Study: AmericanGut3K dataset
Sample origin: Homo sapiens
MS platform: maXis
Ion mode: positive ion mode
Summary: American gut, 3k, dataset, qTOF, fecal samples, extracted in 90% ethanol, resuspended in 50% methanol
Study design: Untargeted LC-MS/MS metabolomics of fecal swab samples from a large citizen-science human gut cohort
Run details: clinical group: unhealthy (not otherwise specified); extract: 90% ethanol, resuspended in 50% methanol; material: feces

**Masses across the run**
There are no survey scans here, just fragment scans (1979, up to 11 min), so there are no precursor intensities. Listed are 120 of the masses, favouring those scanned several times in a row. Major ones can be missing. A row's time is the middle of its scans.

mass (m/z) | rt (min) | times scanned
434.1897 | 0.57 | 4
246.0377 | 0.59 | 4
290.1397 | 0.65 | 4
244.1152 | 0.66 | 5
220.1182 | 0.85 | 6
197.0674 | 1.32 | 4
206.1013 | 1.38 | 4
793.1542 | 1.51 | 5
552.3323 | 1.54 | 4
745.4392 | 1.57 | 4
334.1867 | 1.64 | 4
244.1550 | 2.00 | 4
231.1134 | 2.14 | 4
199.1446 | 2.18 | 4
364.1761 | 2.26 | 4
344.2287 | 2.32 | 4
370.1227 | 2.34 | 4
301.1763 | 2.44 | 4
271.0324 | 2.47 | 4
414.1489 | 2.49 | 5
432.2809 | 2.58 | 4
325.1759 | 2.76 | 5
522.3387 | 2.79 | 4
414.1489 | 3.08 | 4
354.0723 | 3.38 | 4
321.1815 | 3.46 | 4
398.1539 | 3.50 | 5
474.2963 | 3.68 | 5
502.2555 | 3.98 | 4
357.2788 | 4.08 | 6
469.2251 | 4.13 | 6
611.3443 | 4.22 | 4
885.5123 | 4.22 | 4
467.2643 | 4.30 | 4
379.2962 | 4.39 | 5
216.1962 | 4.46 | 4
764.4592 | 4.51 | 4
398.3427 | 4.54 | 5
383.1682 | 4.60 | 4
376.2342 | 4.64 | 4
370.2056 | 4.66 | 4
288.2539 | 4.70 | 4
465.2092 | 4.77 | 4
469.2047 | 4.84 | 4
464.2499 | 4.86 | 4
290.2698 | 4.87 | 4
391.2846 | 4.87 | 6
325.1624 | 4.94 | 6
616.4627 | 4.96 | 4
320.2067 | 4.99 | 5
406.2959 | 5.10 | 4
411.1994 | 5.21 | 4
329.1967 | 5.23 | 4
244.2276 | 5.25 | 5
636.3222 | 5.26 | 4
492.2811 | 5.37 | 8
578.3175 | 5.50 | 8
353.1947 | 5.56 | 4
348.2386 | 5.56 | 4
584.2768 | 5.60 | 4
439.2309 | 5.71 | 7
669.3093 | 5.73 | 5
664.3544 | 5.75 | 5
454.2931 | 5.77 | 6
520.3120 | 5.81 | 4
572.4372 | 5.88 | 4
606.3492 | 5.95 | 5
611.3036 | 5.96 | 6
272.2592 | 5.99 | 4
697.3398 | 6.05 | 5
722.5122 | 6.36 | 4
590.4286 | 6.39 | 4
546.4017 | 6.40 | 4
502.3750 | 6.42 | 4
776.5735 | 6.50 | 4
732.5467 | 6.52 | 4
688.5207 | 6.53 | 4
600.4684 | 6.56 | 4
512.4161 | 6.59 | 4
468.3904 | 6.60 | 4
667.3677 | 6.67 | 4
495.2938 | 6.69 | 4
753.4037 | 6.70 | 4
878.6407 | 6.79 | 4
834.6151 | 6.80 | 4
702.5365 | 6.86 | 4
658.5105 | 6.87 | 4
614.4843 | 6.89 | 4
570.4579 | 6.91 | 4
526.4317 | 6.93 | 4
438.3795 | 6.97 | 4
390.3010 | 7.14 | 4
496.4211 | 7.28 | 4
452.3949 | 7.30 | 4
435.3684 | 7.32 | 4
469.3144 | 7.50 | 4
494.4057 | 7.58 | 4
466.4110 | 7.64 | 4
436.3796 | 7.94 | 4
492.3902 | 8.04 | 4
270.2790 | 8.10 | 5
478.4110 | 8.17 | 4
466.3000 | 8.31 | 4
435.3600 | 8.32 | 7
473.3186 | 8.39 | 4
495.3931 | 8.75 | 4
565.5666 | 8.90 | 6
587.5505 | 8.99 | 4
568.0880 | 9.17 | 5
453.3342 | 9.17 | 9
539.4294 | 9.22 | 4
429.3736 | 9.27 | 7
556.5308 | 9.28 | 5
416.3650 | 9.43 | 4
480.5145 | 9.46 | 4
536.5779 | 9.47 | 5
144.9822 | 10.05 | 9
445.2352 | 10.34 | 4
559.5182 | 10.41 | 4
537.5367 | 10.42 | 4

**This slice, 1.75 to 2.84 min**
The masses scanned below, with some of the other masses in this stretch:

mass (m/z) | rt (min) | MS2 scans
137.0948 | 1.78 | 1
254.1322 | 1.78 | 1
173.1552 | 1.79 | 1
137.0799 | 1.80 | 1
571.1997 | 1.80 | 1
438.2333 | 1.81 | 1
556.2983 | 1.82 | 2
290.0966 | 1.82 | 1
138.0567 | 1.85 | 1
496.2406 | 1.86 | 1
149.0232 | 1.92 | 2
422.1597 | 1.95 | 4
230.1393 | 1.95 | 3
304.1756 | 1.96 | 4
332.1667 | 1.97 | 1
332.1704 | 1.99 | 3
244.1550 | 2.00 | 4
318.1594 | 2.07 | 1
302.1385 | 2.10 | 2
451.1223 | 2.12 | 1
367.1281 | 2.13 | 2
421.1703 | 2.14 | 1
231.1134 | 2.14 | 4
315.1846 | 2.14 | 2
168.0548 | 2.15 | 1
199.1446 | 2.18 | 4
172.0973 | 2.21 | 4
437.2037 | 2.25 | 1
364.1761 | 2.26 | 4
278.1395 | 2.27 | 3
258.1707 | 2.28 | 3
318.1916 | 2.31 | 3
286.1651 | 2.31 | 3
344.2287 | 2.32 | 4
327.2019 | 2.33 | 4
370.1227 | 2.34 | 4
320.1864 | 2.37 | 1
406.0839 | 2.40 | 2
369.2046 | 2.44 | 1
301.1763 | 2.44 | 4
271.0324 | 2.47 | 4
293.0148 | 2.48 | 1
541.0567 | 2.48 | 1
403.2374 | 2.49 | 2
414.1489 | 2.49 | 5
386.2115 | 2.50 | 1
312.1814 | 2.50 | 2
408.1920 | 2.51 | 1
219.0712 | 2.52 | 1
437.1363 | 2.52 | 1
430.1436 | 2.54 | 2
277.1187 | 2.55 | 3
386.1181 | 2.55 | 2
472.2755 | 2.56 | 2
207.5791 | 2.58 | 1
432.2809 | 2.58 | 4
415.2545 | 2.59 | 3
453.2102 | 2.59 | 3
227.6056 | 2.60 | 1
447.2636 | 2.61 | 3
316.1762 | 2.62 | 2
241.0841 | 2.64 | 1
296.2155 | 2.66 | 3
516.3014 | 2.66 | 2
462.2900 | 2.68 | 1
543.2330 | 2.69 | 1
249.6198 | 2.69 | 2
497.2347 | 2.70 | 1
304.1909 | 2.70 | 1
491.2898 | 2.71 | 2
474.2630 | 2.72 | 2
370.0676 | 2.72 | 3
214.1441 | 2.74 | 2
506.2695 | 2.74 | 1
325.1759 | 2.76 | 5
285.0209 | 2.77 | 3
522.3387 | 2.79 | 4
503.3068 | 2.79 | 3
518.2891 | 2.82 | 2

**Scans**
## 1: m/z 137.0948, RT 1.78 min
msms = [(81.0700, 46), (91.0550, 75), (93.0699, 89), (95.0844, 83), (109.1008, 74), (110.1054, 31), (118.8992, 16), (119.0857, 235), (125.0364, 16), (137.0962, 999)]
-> The ion is C9H13O+. (p = 1.00).
Possible structures for C9H12O [M+H]+ (probability): nona-2,4,7-trienal, CC=CCC=CC=CC=O 9%; bicyclo[3.2.2]non-6-en-2-one, O=C1CCC2C=CC1CC2 3%; something else 88%
Peak assignments: 81.0700: C6H9+ loss of C3H4O; 91.0550: C7H7+ loss of C2H6O; 93.0699: C7H9+ loss of C2H4O; 95.0844: C7H11+ loss of C2H2O; 109.1008: C8H13+ loss of CO; 119.0857: C9H11+ loss of H2O; 137.0962: precursor

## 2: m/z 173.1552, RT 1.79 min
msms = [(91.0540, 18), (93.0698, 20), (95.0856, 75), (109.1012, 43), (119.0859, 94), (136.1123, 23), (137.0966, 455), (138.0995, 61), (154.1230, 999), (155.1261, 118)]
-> Unassigned.

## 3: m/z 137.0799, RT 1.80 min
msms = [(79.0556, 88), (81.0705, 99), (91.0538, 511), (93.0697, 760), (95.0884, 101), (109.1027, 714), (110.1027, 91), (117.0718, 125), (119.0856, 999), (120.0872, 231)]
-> Unassigned.

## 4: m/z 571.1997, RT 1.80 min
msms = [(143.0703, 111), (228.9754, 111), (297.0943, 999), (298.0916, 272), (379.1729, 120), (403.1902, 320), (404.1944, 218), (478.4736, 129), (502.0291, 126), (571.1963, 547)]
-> Fragments with one fitting formula: 143.0703 C7H11O3+.

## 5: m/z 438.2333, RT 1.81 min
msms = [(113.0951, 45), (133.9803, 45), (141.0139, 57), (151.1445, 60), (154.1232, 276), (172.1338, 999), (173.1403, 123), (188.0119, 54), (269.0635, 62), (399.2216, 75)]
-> Fragments with one fitting formula: 172.1338 C9H18NO2+, 154.1232 C9H16NO+.

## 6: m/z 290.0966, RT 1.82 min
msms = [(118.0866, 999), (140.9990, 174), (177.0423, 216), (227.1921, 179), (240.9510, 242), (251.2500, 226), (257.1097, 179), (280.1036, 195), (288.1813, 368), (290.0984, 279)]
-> Fragments with one fitting formula: 118.0866 C5H12NO2+.

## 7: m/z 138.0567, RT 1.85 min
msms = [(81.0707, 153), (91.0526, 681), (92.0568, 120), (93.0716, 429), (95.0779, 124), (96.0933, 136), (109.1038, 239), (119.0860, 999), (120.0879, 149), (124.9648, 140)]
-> Unassigned.

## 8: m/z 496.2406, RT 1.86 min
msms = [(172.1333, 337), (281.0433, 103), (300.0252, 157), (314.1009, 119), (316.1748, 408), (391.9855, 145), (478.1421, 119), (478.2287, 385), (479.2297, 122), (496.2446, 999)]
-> Losses from the precursor: H2O to 478.2287, C6H12O6 to 316.1748, C12H20O10 to 172.1333. Fragments with one fitting formula: 172.1333 C9H18NO2+.

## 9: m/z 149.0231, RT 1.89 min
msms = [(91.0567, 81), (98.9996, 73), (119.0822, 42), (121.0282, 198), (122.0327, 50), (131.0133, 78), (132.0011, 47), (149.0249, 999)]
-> Losses from the precursor: H2O to 131.0133, CO to 121.0282.

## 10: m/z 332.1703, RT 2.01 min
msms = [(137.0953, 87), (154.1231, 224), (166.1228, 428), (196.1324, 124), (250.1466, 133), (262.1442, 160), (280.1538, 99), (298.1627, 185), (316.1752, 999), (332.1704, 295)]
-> Ion C15H26NO7+; neutral C15H25NO7, RDBE 4; structure open.
Peak assignments: 137.0953: C9H13O+ loss of C6H13NO6; 154.1231: C9H16NO+ loss of C6H10O6; 166.1228: C10H16NO+ loss of C5H10O6; 196.1324: C11H18NO2+ loss of C4H8O5; 332.1704: precursor

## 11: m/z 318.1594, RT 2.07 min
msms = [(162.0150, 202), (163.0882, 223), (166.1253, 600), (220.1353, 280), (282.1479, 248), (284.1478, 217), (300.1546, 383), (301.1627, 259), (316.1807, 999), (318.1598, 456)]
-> Unassigned.

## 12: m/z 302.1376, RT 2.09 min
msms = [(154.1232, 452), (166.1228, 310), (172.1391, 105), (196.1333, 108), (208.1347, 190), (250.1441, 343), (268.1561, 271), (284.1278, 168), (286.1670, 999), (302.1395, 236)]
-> The ion is C17H20NO4+. A better scan would help confirm this.

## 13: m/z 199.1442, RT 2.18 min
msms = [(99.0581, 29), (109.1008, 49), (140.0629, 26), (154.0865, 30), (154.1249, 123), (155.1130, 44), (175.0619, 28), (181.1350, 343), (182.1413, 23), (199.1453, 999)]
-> Fragments with one fitting formula: 154.0865 C8H12NO2+, 109.1008 C8H13+.

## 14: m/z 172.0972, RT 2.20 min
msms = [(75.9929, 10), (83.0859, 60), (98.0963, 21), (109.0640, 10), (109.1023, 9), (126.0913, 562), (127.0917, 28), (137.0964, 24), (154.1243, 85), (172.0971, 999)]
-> Ion C8H14NO3+, likely [M+H]+ of C8H13NO3; structure open. (p = 0.98). Class: Carboxylic acids and derivatives.
Peak assignments: 83.0859: C6H11+ loss of C2H3NO3; 126.0913: C7H12NO+ loss of CH2O2; 172.0971: precursor

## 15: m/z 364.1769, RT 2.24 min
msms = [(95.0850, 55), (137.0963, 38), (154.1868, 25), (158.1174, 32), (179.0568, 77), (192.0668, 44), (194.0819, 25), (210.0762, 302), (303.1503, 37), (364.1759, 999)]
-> Fragments with one fitting formula: 137.0963 C9H13O+, 95.0850 C7H11+.

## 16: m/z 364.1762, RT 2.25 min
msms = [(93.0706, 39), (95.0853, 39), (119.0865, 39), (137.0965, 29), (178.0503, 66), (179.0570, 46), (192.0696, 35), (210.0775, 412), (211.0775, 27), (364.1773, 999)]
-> Fragments with one fitting formula: 137.0965 C9H13O+, 95.0853 C7H11+, 93.0706 C7H9+.

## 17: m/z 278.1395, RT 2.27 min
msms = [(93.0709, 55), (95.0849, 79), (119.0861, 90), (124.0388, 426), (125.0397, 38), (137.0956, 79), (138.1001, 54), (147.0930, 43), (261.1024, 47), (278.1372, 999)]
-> Ion C15H20NO4+, likely [M+H]+ of C15H19NO4; structure open. (p = 0.77).
Peak assignments: 95.0849: C7H11+ loss of C8H9NO4; 119.0861: C9H11+ loss of C6H9NO4; 124.0388: C6H6NO2+ loss of C9H14O2; 137.0956: C9H13O+ loss of C6H7NO3; 278.1372: precursor

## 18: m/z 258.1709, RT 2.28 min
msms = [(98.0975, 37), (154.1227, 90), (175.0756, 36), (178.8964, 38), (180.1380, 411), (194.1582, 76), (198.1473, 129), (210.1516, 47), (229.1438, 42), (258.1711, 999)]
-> Tentative composition C13H24NO4+. (p = 0.63).
Peak assignments: 154.1227: C9H16NO+ loss of C4H8O3; 180.1380: C11H18NO+ loss of C2H6O3; 198.1473: C11H20NO2+ loss of C2H4O2; 229.1438: C12H21O4+ loss of CH3N; 258.1711: precursor

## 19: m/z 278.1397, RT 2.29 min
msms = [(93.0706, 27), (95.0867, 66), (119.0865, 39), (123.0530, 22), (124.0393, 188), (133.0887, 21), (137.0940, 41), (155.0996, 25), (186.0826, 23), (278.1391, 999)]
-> Tentative composition C15H20NO4+. (p = 0.58).
Peak assignments: 93.0706: C7H9+ loss of C8H11NO4; 124.0393: C6H6NO2+ loss of C9H14O2; 278.1391: precursor

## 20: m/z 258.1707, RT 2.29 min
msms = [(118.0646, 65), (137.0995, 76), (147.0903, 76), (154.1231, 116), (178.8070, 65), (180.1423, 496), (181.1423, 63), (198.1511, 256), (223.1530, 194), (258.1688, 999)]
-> Tentative composition C13H24NO4+.

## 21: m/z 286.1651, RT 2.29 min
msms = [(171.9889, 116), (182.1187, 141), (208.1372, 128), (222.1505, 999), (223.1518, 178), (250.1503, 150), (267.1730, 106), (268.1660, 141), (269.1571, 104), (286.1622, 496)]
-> Tentative composition C14H24NO5+. A better scan would help confirm this.

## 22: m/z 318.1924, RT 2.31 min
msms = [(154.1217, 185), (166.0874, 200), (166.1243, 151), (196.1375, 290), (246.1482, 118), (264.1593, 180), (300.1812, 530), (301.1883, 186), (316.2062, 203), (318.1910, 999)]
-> Tentative composition C15H28NO6+. A better scan would help confirm this.

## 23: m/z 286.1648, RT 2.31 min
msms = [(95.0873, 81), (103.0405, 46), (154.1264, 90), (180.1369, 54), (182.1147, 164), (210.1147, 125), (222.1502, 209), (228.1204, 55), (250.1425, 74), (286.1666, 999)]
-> Losses from the precursor: 2 H2O to 250.1425.

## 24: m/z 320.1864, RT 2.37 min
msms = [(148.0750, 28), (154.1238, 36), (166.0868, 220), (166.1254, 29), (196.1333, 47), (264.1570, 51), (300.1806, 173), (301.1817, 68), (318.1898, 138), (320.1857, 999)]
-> Tentative composition C18H26NO4+. This spectrum alone may not be enough to confirm it.

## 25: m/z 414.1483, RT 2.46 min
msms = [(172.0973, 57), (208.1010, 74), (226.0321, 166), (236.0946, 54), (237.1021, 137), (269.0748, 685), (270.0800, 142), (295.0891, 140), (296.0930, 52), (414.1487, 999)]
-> Ion C21H24N3O4S+, likely [M+H]+ of C21H23N3O4S; structure open. (p = 0.95). Class: Benzothiazepines.
Possible structures for C21H23N3O4S [M+H]+ (probability): O=C(O)COCCN1CCN(C2=Nc3ccc(O)cc3Sc3ccccc32)CC1 (in silico) 17%; something else 83%
Peak assignments: 172.0973: C8H14NO3+; 226.0321: C13H8NOS+ loss of C8H16N2O3; 236.0946: C9H18NO4S+ loss of C12H6N2; 237.1021: C15H13N2O+ loss of C6H11NO3S; 269.0748: C15H13N2OS+ loss of C6H11NO3; 295.0891: C17H15N2OS+ loss of C4H9NO3; 414.1487: precursor

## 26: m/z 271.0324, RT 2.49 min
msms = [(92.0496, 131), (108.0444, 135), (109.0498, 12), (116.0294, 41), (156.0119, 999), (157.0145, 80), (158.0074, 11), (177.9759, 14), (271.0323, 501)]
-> Level 2: sulfamethizole | C9H10N4O2S2 | [M+H]+ | Cc1nnc(NS(=O)(=O)c2ccc(N)cc2)s1 A positional isomer or stereoisomer could give the same spectrum. Belongs to Benzene and substituted derivatives.
Peak assignments: 92.0496: C6H6N+ (*c1ccc(N)cc1); 108.0444: C6H6NO+ loss of C3H5N3OS2; 156.0119: C6H6NO2S+ (*S(=O)(=O)c1ccc(N)cc1); 271.0323: precursor

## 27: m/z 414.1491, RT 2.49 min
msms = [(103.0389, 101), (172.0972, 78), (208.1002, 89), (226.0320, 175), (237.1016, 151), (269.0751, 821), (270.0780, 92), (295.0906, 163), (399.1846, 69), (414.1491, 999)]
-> Ion C21H24N3O4S+, likely [M+H]+ of C21H23N3O4S; structure open. (p = 0.95). Class: Benzothiazepines.
Possible structures for C21H23N3O4S [M+H]+ (probability): O=C(O)COCCN1CCN(C2=Nc3ccc(O)cc3Sc3ccccc32)CC1 (in silico) 17%; something else 83%
Peak assignments: 103.0389: C4H7O3+; 172.0972: C8H14NO3+; 226.0320: C13H8NOS+ loss of C8H16N2O3; 237.1016: C15H13N2O+ loss of C6H11NO3S; 269.0751: C15H13N2OS+ loss of C6H11NO3; 295.0906: C17H15N2OS+ loss of C4H9NO3; 414.1491: precursor

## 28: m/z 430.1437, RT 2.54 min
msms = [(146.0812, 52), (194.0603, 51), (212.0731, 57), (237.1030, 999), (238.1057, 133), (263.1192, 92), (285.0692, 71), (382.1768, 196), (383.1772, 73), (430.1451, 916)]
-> Ion C21H24N3O5S+, likely [M+H]+ of C21H23N3O5S; structure open. (p = 0.94). Class: Benzothiazepines.
Possible structures for C21H23N3O5S [M+H]+ (probability): O=C(O)COCCN1CCN(C2=Nc3ccc(O)cc3S(=O)c3ccccc32)CC1 (in silico) 20%; something else 80%
Peak assignments: 146.0812: C6H12NO3+; 212.0731: C10H14NO2S+; 237.1030: C15H13N2O+ loss of C6H11NO4S; 263.1192: C14H19N2OS+ loss of C7H5NO4; 285.0692: C15H13N2O2S+ loss of C6H11NO3; 382.1768: C21H24N3O4+ loss of OS; 430.1451: precursor

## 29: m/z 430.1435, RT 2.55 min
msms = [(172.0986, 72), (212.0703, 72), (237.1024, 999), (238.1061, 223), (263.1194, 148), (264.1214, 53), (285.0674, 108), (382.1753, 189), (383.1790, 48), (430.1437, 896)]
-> Ion C21H24N3O5S+, likely [M+H]+ of C21H23N3O5S; structure open. (p = 0.94). Class: Benzothiazepines.
Possible structures for C21H23N3O5S [M+H]+ (probability): O=C(O)COCCN1CCN(C2=Nc3ccc(O)cc3S(=O)c3ccccc32)CC1 (in silico) 20%; something else 80%
Peak assignments: 237.1024: C15H13N2O+ loss of C6H11NO4S; 263.1194: C14H19N2OS+ loss of C7H5NO4; 285.0674: C15H13N2O2S+ loss of C6H11NO3; 382.1753: C21H24N3O4+ loss of OS; 430.1437: precursor

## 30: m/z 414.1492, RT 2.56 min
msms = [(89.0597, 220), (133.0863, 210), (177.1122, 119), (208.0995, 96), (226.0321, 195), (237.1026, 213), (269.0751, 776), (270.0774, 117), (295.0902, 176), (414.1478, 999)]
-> Ion C21H24N3O4S+, likely [M+H]+ of C21H23N3O4S; structure open. (p = 0.93). Class: Benzothiazepines.
Possible structures for C21H23N3O4S [M+H]+ (probability): O=C(O)COCCN1CCN(C2=Nc3ccc(O)cc3Sc3ccccc32)CC1 (in silico) 17%; something else 83%
Peak assignments: 226.0321: C13H8NOS+ loss of C8H16N2O3; 237.1026: C15H13N2O+ loss of C6H11NO3S; 269.0751: C15H13N2OS+ loss of C6H11NO3; 295.0902: C17H15N2OS+ loss of C4H9NO3; 414.1478: precursor

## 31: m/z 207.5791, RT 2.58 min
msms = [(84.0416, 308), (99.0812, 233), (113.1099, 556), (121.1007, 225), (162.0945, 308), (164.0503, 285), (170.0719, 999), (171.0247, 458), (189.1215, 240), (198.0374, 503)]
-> Unassigned.

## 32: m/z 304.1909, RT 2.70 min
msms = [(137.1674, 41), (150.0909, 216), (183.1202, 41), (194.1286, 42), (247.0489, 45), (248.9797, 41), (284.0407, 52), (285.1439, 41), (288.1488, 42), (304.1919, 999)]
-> Tentative composition C18H26NO3+.

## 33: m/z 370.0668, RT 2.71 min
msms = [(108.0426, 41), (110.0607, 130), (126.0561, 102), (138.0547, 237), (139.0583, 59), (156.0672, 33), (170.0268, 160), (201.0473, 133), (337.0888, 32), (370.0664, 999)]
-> Ion C15H14F2N3O4S+, likely [M+H]+ of C15H13F2N3O4S; structure open. (p = 0.93). Class: Benzimidazoles.
Peak assignments: 126.0561: C3H9FNO3+; 138.0547: C7H8NO2+; 370.0664: precursor

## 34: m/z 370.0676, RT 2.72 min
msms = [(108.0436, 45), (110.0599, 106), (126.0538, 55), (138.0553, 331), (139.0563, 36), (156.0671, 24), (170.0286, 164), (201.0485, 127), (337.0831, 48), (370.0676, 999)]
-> Ion C15H14F2N3O4S+, likely [M+H]+ of C15H13F2N3O4S; structure open. (p = 0.93). Class: Benzimidazoles.
Peak assignments: 108.0436: C6H6NO+; 126.0538: C6H8NO2+; 170.0286: C4H9FNO3S+; 370.0676: precursor

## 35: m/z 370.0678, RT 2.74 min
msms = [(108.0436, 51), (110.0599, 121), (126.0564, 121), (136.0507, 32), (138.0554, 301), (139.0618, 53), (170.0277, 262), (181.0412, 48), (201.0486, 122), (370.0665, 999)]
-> Ion C15H14F2N3O4S+, likely [M+H]+ of C15H13F2N3O4S; structure open. (p = 0.93). Class: Benzimidazoles.
Peak assignments: 108.0436: C6H6NO+; 126.0564: C3H9FNO3+; 139.0618: C7H9NO2+•; 370.0665: precursor

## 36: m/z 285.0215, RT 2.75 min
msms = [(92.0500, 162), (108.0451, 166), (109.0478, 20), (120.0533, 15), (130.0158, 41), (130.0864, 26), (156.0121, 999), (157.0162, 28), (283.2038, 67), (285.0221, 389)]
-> [M+H]+, C10H9ClN4O2S, N(c1ccc(Cl)nn1)S(=O)(=O)c1ccc(N)cc1, Sulfachloropyridazine [level 2] Ambiguous: Sulfaclozine (Nc1ccc(S(=O)(=O)Nc2cncc(Cl)n2)cc1) fits too. (Benzene and substituted derivatives).
Peak assignments: 92.0500: C6H6N+ loss of C4H4ClN3O2S; 108.0451: C6H6NO+ loss of C4H4ClN3OS; 130.0158: C4H5ClN3+ loss of C6H5NO2S; 285.0221: precursor

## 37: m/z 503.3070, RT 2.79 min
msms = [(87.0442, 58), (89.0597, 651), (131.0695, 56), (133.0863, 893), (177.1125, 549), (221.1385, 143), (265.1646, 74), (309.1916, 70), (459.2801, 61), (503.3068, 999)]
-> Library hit: undecaethylene glycol; C22H46O12; [M+H]+; OCCOCCOCCOCCOCCOCCOCCOCCOCCOCCOCCO. Compound class: Organooxygen compounds.
Peak assignments: 87.0442: C4H7O2+; 89.0597: C4H9O2+ (*CCOCCO); 131.0695: C6H11O3+; 177.1125: C8H17O4+ (*CCOCCOCCOCCO); 221.1385: C10H21O5+ (*CCOCCOCCOCCOCCO); 265.1646: C12H25O6+ (*CCOCCOCCOCCOCCOCCO); 503.3068: precursor

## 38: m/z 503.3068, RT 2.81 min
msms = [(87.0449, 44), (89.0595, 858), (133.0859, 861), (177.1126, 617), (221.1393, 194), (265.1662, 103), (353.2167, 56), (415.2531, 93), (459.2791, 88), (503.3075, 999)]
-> Level 3: C22H46O12 | [M+H]+ | undecaethylene glycol or isomer | OCCOCCOCCOCCOCCOCCOCCOCCOCCOCCOCCO. Belongs to Organic oxygen compounds > Organooxygen compounds.
Peak assignments: 89.0595: C4H9O2+; 177.1126: C8H17O4+; 221.1393: C10H21O5+; 503.3075: precursor

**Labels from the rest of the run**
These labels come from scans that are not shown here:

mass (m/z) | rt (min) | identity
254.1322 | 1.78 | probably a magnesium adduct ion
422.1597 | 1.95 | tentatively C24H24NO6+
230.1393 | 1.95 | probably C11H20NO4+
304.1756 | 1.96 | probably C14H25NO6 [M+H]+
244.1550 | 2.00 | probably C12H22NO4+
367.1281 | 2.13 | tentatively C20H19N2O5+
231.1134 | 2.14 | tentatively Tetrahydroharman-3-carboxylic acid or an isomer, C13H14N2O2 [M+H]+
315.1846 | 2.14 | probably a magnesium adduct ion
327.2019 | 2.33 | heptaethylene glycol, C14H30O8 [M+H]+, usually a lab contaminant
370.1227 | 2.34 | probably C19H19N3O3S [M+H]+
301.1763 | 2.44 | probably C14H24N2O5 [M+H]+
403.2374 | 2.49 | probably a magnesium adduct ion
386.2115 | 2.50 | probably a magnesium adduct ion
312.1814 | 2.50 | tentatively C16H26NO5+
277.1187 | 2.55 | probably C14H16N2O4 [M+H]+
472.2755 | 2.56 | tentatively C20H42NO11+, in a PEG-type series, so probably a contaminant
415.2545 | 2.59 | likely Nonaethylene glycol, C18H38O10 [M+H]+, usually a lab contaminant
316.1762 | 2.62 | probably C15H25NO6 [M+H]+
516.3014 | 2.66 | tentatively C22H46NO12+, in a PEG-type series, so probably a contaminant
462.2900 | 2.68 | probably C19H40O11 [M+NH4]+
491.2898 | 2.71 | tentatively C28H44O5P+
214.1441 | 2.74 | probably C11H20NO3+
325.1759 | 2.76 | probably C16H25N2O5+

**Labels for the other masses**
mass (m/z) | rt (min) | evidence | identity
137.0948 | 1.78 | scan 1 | C9H13O+
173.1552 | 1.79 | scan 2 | unlabelled
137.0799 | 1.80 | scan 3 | unlabelled
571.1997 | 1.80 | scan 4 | unlabelled
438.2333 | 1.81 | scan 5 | unlabelled
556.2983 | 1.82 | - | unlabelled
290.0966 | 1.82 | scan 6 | unlabelled
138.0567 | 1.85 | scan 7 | unlabelled
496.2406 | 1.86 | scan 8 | unlabelled
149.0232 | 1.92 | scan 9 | unlabelled
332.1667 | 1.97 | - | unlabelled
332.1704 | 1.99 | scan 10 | C15H26NO7+
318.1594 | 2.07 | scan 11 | unlabelled
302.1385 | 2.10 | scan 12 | probably C17H20NO4+
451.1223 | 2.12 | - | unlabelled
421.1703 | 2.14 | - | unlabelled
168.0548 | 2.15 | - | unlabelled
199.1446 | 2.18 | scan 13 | unlabelled
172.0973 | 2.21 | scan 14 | probably C8H13NO3 [M+H]+
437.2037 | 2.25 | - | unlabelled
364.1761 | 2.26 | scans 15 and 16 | unlabelled
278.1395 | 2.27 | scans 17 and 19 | probably C15H19NO4 [M+H]+
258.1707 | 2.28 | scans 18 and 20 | tentatively C13H24NO4+
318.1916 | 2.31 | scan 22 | tentatively C15H28NO6+
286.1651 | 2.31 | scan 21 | tentatively C14H24NO5+
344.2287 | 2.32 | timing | probably [M+NH4]+ of the molecule that gives 327.2019 (heptaethylene glycol), usually a lab contaminant
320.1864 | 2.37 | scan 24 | tentatively C18H26NO4+
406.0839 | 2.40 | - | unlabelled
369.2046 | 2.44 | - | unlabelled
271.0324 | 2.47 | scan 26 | putatively sulfamethizole, C9H10N4O2S2 [M+H]+, often an added standard
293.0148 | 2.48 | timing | probably [M+Na]+ of the molecule that gives 271.0324 (putatively sulfamethizole), often an added standard
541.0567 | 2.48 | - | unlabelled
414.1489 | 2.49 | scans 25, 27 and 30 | probably C21H23N3O4S [M+H]+
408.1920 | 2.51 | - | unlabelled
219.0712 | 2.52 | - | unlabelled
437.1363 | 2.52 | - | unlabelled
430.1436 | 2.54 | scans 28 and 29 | probably C21H23N3O5S [M+H]+
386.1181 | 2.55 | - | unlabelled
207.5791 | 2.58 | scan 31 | unlabelled
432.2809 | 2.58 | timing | probably [M+NH4]+ of the molecule that gives 415.2545 (likely Nonaethylene glycol), usually a lab contaminant
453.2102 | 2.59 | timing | probably [M+K]+ of the molecule that gives 415.2545 (likely Nonaethylene glycol), usually a lab contaminant
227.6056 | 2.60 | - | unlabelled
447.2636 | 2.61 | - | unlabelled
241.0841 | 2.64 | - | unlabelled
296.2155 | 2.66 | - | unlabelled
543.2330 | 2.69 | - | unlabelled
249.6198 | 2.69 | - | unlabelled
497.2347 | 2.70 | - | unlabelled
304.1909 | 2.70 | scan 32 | tentatively C18H26NO3+
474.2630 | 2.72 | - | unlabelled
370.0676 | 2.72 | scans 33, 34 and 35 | probably C15H13F2N3O4S [M+H]+
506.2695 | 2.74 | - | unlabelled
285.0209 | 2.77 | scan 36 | putatively Sulfachloropyridazine or an isomer, C10H9ClN4O2S [M+H]+, often an added standard
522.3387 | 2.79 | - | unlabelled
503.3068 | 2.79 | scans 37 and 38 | putatively undecaethylene glycol, C22H46O12 [M+H]+, usually a lab contaminant
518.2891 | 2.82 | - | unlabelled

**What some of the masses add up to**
- At 2.33 min, 2 masses probably come from one molecule, heptaethylene glycol (C14H30O8), usually a lab contaminant: 327.2019 [M+H]+ and 344.2287 [M+NH4]+.
- At 2.47 min, 2 masses probably come from one molecule, putatively sulfamethizole (C9H10N4O2S2), often an added standard: 271.0324 [M+H]+ and 293.0148 [M+Na]+.
- At 2.59 min, 3 masses probably come from one molecule, likely Nonaethylene glycol (C18H38O10), usually a lab contaminant: 415.2545 [M+H]+, 432.2809 [M+NH4]+ and 453.2102 [M+K]+.